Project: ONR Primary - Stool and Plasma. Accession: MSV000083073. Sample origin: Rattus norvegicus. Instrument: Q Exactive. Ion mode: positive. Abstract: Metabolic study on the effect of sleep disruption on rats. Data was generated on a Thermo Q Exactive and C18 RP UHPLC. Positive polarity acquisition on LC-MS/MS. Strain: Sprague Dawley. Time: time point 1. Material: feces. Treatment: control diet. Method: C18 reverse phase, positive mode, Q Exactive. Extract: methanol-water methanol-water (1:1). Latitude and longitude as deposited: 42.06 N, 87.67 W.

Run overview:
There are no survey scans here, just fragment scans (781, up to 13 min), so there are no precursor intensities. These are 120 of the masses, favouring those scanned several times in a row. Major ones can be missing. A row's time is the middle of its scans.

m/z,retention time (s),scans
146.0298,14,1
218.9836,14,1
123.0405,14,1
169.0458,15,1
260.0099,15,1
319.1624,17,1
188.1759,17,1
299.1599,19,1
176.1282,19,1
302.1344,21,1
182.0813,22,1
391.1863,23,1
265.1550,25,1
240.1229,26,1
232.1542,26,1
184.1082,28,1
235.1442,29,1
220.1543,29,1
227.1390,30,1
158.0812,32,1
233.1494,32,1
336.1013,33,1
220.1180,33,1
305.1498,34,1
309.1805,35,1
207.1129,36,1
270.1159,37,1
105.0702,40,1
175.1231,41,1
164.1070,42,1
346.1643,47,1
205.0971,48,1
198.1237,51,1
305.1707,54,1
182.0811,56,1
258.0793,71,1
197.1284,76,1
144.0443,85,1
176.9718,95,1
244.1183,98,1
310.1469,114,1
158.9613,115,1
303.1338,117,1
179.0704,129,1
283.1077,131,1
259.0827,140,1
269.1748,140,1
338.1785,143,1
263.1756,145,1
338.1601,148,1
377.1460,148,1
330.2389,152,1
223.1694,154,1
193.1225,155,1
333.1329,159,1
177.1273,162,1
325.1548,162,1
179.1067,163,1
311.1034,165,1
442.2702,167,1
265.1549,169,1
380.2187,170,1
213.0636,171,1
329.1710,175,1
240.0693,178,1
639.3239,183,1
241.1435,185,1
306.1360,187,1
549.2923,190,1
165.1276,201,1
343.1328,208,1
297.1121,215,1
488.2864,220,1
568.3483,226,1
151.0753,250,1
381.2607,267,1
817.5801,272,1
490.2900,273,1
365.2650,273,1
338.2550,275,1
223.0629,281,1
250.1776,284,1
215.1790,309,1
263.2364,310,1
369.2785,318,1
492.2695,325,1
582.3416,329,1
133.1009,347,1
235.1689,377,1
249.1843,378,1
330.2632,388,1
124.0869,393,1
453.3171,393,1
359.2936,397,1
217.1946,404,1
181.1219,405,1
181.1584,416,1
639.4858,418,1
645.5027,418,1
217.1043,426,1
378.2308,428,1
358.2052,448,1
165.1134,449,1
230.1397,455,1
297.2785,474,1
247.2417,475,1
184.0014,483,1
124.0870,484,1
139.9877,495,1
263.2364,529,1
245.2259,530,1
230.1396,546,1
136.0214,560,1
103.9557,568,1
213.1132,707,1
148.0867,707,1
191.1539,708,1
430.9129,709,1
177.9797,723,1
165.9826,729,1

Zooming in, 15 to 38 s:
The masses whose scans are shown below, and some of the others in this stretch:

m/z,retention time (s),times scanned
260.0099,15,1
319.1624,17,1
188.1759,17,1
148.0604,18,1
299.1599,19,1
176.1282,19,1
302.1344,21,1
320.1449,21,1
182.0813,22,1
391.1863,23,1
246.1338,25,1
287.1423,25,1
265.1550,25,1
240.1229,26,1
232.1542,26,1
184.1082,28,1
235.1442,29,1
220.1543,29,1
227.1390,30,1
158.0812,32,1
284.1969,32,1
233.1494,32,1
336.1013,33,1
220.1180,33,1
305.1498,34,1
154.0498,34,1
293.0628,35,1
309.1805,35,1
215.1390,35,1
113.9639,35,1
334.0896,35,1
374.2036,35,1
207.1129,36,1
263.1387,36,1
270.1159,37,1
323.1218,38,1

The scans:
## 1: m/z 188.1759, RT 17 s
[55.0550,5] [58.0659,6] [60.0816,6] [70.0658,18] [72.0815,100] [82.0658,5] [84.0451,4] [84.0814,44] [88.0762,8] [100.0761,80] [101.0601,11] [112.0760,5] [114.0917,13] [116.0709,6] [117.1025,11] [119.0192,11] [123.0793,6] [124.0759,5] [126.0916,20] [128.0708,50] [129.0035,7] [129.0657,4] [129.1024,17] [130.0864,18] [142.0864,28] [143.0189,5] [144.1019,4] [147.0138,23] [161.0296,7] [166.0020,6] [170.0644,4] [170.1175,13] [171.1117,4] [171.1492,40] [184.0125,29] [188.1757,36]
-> C9H22N3O+; most likely C9H21N3O as [M+H]+. No structure assigned. Likely class: Carboximidic acids and derivatives.
Peak assignments: 55.0550 C4H7+; 58.0659 C3H8N+; 60.0816 C3H10N+; 70.0658 C4H8N+; 72.0815 C4H10N+; 82.0658 C5H8N+; 84.0814 C5H10N+; 88.0762 C4H10NO+; 100.0761 C5H10NO+ (C4H12N2 lost); 114.0917 C6H12NO+ (C3H10N2 lost); 117.1025 C5H13N2O+ (C4H9N lost); 129.1024 C6H13N2O+ (C3H9N lost); 171.1492 C9H19N2O+ (NH3 lost); 188.1757 precursor
Chance of each structure for C9H21N3O [M+H]+: 0.18 N1-Acetylspermidine, CC(=O)NCCCNCCCCN; 0.82 none of these

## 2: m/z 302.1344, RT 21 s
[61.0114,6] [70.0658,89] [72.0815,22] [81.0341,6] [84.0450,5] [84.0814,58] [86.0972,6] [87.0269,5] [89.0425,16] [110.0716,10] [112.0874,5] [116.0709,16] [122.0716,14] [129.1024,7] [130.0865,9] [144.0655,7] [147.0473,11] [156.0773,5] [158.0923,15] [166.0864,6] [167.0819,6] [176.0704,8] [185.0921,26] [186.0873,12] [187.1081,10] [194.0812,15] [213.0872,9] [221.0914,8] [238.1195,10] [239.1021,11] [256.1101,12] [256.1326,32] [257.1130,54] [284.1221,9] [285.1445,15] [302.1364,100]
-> C12H20N3O6+; most likely C12H19N3O6 as [M+H]+. No structure assigned.
Peak assignments: 70.0658 C4H8N+; 72.0815 C4H10N+; 81.0341 C5H5O+; 84.0450 C4H6NO+; 84.0814 C5H10N+; 86.0972 C5H12N+; 110.0716 C5H8N3+; 112.0874 C5H10N3+; 116.0709 C5H10NO2+; 122.0716 C6H8N3+; 129.1024 C6H13N2O+; 130.0865 C6H12NO2+; 144.0655 C6H10NO3+; 156.0773 C6H10N3O2+; 158.0923 C6H12N3O2+; 166.0864 C9H12NO2+; 167.0819 C8H11N2O2+; 176.0704 C10H10NO2+; 185.0921 C8H13N2O3+; 186.0873 C7H12N3O3+; 187.1081 C8H15N2O3+; 194.0812 C10H12NO3+; 213.0872 C9H13N2O4+ (C3H7NO2 lost); 238.1195 C11H16N3O3+ (CH2O2 + H2O lost); 239.1021 C11H15N2O4+ (CH5NO2 lost); 257.1130 C11H17N2O5+ (CH3NO lost); 302.1364 precursor
Chance of each structure for C12H19N3O6 [M+H]+: 0.40 Glypromate, NCC(=O)N1CCCC1C(=O)NC(CCC(=O)O)C(=O)O; 0.04 Pro-Asp-Ala, CC(NC(=O)C(CC(=O)O)NC(=O)C1CCCN1)C(=O)O; 0.56 none of these

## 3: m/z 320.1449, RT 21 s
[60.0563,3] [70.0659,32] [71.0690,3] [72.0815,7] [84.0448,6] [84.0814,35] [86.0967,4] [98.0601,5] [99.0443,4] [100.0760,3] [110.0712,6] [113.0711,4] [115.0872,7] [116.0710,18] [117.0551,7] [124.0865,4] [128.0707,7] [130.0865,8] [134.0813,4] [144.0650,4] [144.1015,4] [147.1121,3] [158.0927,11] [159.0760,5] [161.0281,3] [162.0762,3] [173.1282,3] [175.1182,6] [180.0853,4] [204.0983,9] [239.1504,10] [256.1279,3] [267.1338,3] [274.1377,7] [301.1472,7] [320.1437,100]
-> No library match. No confident formula. Losses from the precursor: C6H10O5 to 158.0927. By mass alone: 162.0762 C6H12NO4+, 158.0927 C6H12N3O2+, 134.0813 C5H12NO3+, 130.0865 C6H12NO2+, 128.0707 C6H10NO2+, 124.0865 C6H10N3+, 117.0551 C5H9O3+, 116.0710 C5H10NO2+, 115.0872 C5H11N2O+, 113.0711 C5H9N2O+, 110.0712 C5H8N3+, 100.0760 C5H10NO+, 99.0443 C5H7O2+, 98.0601 C5H8NO+, 86.0967 C5H12N+, 84.0814 C5H10N+, 84.0448 C4H6NO+.

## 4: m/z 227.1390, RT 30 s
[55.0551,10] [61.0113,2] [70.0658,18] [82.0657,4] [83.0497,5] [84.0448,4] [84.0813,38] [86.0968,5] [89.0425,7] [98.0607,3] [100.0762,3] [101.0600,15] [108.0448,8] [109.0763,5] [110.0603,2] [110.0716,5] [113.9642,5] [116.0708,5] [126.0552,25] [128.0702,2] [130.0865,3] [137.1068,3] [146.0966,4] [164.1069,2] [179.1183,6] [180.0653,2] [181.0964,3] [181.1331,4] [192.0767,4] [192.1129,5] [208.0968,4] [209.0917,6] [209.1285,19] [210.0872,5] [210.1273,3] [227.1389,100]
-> The ion is C11H19N2O3+.
Peak assignments: 55.0551 C4H7+; 70.0658 C4H8N+; 82.0657 C5H8N+; 83.0497 C5H7O+; 84.0448 C4H6NO+; 84.0813 C5H10N+; 86.0968 C5H12N+; 98.0607 C5H8NO+; 100.0762 C5H10NO+; 101.0600 C5H9O2+; 108.0448 C6H6NO+; 109.0763 C6H9N2+; 110.0603 C6H8NO+; 116.0708 C5H10NO2+; 126.0552 C6H8NO2+; 128.0702 C6H10NO2+ (C5H9NO lost); 130.0865 C6H12NO2+ (C5H7NO lost); 137.1068 C8H13N2+ (C3H6O3 lost); 146.0966 C10H12N+; 164.1069 C10H14NO+ (CH5NO2 lost); 179.1183 C10H15N2O+ (CH4O2 lost); 181.1331 C10H17N2O+ (CH2O2 lost); 209.1285 C11H17N2O2+ (H2O lost); 227.1389 precursor

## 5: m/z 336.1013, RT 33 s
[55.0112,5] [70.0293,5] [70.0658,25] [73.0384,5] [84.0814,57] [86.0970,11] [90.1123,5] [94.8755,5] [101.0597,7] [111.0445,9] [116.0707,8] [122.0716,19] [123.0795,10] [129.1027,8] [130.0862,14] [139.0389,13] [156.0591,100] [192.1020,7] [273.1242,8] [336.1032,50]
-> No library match. Formula candidates: C15H18N3O4S+ 0.65. Top candidate: [M+H]+ of C15H17N3O4S. Under C15H18N3O4S+: assigned product ions: 273.1242 C15H17N2O3+, 192.1020 C11H14NO2+, 156.0591 C6H10N3S+, 139.0389 C7H7O3+, 130.0862 C6H12NO2+, 129.1027 C6H13N2O+, 122.0716 C6H8N3+, 116.0707 C5H10NO2+, 111.0445 C6H7O2+, 101.0597 C5H9O2+, 86.0970 C5H12N+, 84.0814 C5H10N+, 70.0658 C4H8N+, 70.0293 C3H4NO+.

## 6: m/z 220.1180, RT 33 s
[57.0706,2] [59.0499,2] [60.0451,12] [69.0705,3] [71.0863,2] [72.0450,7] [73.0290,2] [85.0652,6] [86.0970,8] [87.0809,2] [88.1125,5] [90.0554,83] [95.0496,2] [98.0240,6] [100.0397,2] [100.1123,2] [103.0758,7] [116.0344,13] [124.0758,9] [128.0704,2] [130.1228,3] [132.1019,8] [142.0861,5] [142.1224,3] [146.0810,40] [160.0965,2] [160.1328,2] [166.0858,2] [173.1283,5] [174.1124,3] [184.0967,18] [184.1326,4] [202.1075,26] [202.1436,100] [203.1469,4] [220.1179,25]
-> Likely pantothenic acid, CC(C)(CO)C(O)C(=O)NCCC(=O)O (C9H17NO5, [M+H]+).
Peak assignments: 60.0451 C2H6NO+; 72.0450 C3H6NO+; 85.0652 C5H9O+; 86.0970 C5H12N+; 88.1125 C5H14N+; 90.0554 C3H8NO2+; 98.0240 C4H4NO2+; 103.0758 C5H11O2+ from *C(O)C(C)(C)CO; 116.0344 C4H6NO3+ from *C(=O)NCCC(=O)O; 124.0758 C7H10NO+; 132.1019 C6H14NO2+ (C3H4O3 lost); 142.0861 C7H12NO2+ (C2H6O3 lost); 146.0810 C6H12NO3+ from *NC(=O)C(O)C(C)(C)CO; 184.0967 C9H14NO3+ (2 H2O lost); 202.1075 C9H16NO4+ (H2O lost); 220.1179 precursor
Chance of each structure for C9H17NO5 [M+H]+: 0.84 pantothenic acid, CC(C)(CO)C(O)C(=O)NCCC(=O)O; 0.16 none of these

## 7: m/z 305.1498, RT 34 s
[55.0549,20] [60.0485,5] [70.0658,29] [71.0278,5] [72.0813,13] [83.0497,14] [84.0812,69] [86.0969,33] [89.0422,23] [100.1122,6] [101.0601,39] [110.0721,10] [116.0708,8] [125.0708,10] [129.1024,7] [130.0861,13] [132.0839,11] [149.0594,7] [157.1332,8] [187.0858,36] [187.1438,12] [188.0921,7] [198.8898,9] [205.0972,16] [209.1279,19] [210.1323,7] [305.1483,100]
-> Tentative composition C16H21N2O4+. Another ion of the same compound would help confirm this.
Peak assignments: 55.0549 C4H7+; 70.0658 C4H8N+; 72.0813 C4H10N+; 83.0497 C5H7O+; 84.0812 C5H10N+; 86.0969 C5H12N+; 100.1122 C6H14N+; 101.0601 C5H9O2+; 116.0708 C5H10NO2+; 125.0708 C6H9N2O+; 129.1024 C6H13N2O+; 130.0861 C6H12NO2+; 149.0594 C9H9O2+; 157.1332 C8H17N2O+; 205.0972 C11H13N2O2+; 209.1279 C11H17N2O2+ (C5H4O2 lost); 305.1483 precursor

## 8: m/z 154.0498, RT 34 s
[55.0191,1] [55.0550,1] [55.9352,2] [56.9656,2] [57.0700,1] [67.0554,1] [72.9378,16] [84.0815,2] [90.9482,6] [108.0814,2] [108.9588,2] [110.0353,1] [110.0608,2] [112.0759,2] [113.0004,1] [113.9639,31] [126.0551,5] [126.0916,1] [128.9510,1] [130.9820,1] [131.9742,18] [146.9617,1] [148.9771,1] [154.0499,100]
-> Likely inorganic or metal-containing ion.

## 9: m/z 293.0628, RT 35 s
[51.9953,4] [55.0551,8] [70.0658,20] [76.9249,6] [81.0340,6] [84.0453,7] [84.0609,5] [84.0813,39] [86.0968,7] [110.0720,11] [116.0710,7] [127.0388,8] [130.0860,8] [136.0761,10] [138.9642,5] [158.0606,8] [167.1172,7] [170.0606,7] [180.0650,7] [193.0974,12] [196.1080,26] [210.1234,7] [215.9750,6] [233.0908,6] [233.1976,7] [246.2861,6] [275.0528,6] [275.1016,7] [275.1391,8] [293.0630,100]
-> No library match. No confident formula. Losses from the precursor: H2O to 275.0528. By mass alone: 86.0968 C5H12N+, 84.0813 C5H10N+, 81.0340 C5H5O+, 70.0658 C4H8N+.

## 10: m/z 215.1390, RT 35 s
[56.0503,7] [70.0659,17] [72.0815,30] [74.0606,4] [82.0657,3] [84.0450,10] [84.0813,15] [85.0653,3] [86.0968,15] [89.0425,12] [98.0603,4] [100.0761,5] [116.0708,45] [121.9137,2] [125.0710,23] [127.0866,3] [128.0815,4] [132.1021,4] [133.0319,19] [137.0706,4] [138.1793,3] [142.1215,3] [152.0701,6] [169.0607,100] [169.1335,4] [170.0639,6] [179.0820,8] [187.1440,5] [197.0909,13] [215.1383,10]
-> C10H19N2O3+; most likely C10H18N2O3 as [M+H]+. No structure assigned. Likely class: Carboxylic acids and derivatives.
Peak assignments: 56.0503 C3H6N+; 70.0659 C4H8N+; 72.0815 C4H10N+; 84.0450 C4H6NO+; 84.0813 C5H10N+; 86.0968 C5H12N+; 100.0761 C5H10NO+; 116.0708 C5H10NO2+ (C5H9NO lost); 125.0710 C6H9N2O+ (C4H10O2 lost); 137.0706 C7H9N2O+; 152.0701 C8H10NO2+; 169.1335 C9H17N2O+ (CH2O2 lost); 187.1440 C9H19N2O2+ (CO lost); 215.1383 precursor
Chance of each structure for C10H18N2O3 [M+H]+: 0.10 Valylproline, CC(C)C(N)C(=O)N1CCCC1C(=O)O; 0.90 none of these

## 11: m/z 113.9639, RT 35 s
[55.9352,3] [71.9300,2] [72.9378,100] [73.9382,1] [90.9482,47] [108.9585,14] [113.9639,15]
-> Reads as iron adduct ion (FeC2H4NO+).

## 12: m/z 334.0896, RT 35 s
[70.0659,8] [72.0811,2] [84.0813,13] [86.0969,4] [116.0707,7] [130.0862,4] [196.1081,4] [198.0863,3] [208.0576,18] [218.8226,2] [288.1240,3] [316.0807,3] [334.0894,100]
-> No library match. Formula candidates: C14H17NNaO7+ 0.57; C11H21KNO8+ 0.43. Top candidate: [M+Na]+ of C14H17NO7. Under C14H17NNaO7+: peaks explained: 316.0807 C14H15NNaO6+, 208.0576 C8H11NNaO4+, 130.0862 C6H12NO2+, 116.0707 C5H10NO2+, 86.0969 C5H12N+, 84.0813 C5H10N+, 72.0811 C4H10N+, 70.0659 C4H8N+. Losses from the precursor: H2O to 316.0807.

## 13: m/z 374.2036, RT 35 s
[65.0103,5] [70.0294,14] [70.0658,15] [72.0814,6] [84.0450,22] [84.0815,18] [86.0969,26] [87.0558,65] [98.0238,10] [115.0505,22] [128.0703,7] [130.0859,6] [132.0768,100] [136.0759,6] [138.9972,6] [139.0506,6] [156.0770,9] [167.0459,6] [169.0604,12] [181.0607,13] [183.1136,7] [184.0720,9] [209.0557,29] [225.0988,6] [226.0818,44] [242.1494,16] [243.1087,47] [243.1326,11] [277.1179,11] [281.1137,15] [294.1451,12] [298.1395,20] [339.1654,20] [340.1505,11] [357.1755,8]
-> [M+H]+ of C15H27N5O6; a weak lead is Asn-Gln-Ile, CCC(C)C(NC(=O)C(CCC(N)=O)NC(=O)C(N)CC(N)=O)C(=O)O or something close to it. Likely class: Polypeptides.
Peak assignments: 70.0294 C3H4NO+; 70.0658 C4H8N+; 72.0814 C4H10N+; 84.0450 C4H6NO+; 84.0815 C5H10N+; 86.0969 C5H12N+; 87.0558 C3H7N2O+; 98.0238 C4H4NO2+; 115.0505 C4H7N2O2+; 128.0703 C6H10NO2+; 130.0859 C6H12NO2+; 132.0768 C4H10N3O2+; 136.0759 C8H10NO+; 139.0506 C6H7N2O2+; 156.0770 C6H10N3O2+; 167.0459 C7H7N2O3+; 169.0604 C7H9N2O3+; 181.0607 C8H9N2O3+; 183.1136 C9H15N2O2+; 184.0720 C7H10N3O3+; 225.0988 C9H13N4O3+; 226.0818 C9H12N3O4+; 242.1494 C11H20N3O3+; 243.1087 C9H15N4O4+; 243.1326 C9H17N5O3+•; 277.1179 C14H17N2O4+; 281.1137 C13H17N2O5+; 294.1451 C14H20N3O4+; 298.1395 C13H20N3O5+ (C2H8N2O lost)
Chance of each structure for C15H27N5O6 [M+H]+: 0.20 Asn-Gln-Ile, CCC(C)C(NC(=O)C(CCC(N)=O)NC(=O)C(N)CC(N)=O)C(=O)O; 0.11 Asn-Gln-Leu, CC(C)CC(NC(=O)C(CCC(N)=O)NC(=O)C(N)CC(N)=O)C(=O)O; 0.69 none of these

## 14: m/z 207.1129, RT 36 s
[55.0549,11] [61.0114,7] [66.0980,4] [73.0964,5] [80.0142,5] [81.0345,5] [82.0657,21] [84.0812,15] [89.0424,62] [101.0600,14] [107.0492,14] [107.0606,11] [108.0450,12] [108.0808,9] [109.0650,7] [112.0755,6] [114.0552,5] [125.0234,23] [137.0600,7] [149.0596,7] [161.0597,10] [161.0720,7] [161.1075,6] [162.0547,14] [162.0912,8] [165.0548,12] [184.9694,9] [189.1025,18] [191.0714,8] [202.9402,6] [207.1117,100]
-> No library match. No confident formula. Losses from the precursor: H2O to 189.1025, CH3NO to 162.0912, C2H7N to 162.0547, C2H6O to 161.0720. By mass alone: 161.1075 C10H13N2+, 137.0600 C8H9O2+, 114.0552 C5H8NO2+, 109.0650 C7H9O+, 108.0808 C7H10N+, 108.0450 C6H6NO+, 107.0606 C6H7N2+, 107.0492 C7H7O+, 101.0600 C5H9O2+, 84.0812 C5H10N+, 82.0657 C5H8N+, 55.0549 C4H7+.

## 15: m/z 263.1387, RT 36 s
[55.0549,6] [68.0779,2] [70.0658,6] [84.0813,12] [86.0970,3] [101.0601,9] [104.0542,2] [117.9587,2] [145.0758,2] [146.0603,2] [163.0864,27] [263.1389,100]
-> The ion is C14H19N2O3+.
Peak assignments: 55.0549 C4H7+; 70.0658 C4H8N+; 84.0813 C5H10N+; 86.0970 C5H12N+; 101.0601 C5H9O2+; 145.0758 C9H9N2+; 146.0603 C9H8NO+; 163.0864 C9H11N2O+; 263.1389 precursor

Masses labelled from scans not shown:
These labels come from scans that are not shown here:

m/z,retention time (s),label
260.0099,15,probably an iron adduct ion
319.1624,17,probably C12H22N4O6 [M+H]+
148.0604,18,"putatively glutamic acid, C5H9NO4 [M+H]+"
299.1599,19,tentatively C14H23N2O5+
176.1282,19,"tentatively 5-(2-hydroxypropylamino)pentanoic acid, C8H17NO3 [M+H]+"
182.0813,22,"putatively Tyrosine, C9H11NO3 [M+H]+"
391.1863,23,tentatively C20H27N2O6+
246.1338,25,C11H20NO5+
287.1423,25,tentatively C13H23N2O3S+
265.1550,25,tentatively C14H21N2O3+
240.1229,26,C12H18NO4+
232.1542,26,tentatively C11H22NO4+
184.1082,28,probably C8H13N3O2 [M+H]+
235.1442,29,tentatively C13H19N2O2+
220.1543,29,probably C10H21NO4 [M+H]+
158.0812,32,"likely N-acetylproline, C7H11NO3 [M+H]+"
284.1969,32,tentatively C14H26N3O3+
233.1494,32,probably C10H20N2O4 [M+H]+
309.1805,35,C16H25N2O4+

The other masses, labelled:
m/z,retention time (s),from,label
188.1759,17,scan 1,probably C9H21N3O [M+H]+
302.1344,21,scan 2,probably C12H19N3O6 [M+H]+
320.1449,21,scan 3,unknown
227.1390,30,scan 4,C11H19N2O3+
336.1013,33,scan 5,unknown
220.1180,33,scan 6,"likely pantothenic acid, C9H17NO5 [M+H]+"
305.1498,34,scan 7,tentatively C16H21N2O4+
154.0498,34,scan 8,probably an inorganic or metal-containing ion
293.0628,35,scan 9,unknown
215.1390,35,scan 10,probably C10H18N2O3 [M+H]+
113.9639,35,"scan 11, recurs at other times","probably an iron adduct ion (perhaps background, or a peak's tail)"
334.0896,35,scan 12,unknown
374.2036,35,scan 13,"tentatively Asn-Gln-Ile or an isomer, C15H27N5O6 [M+H]+"
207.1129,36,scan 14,unknown
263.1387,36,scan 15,C14H19N2O3+
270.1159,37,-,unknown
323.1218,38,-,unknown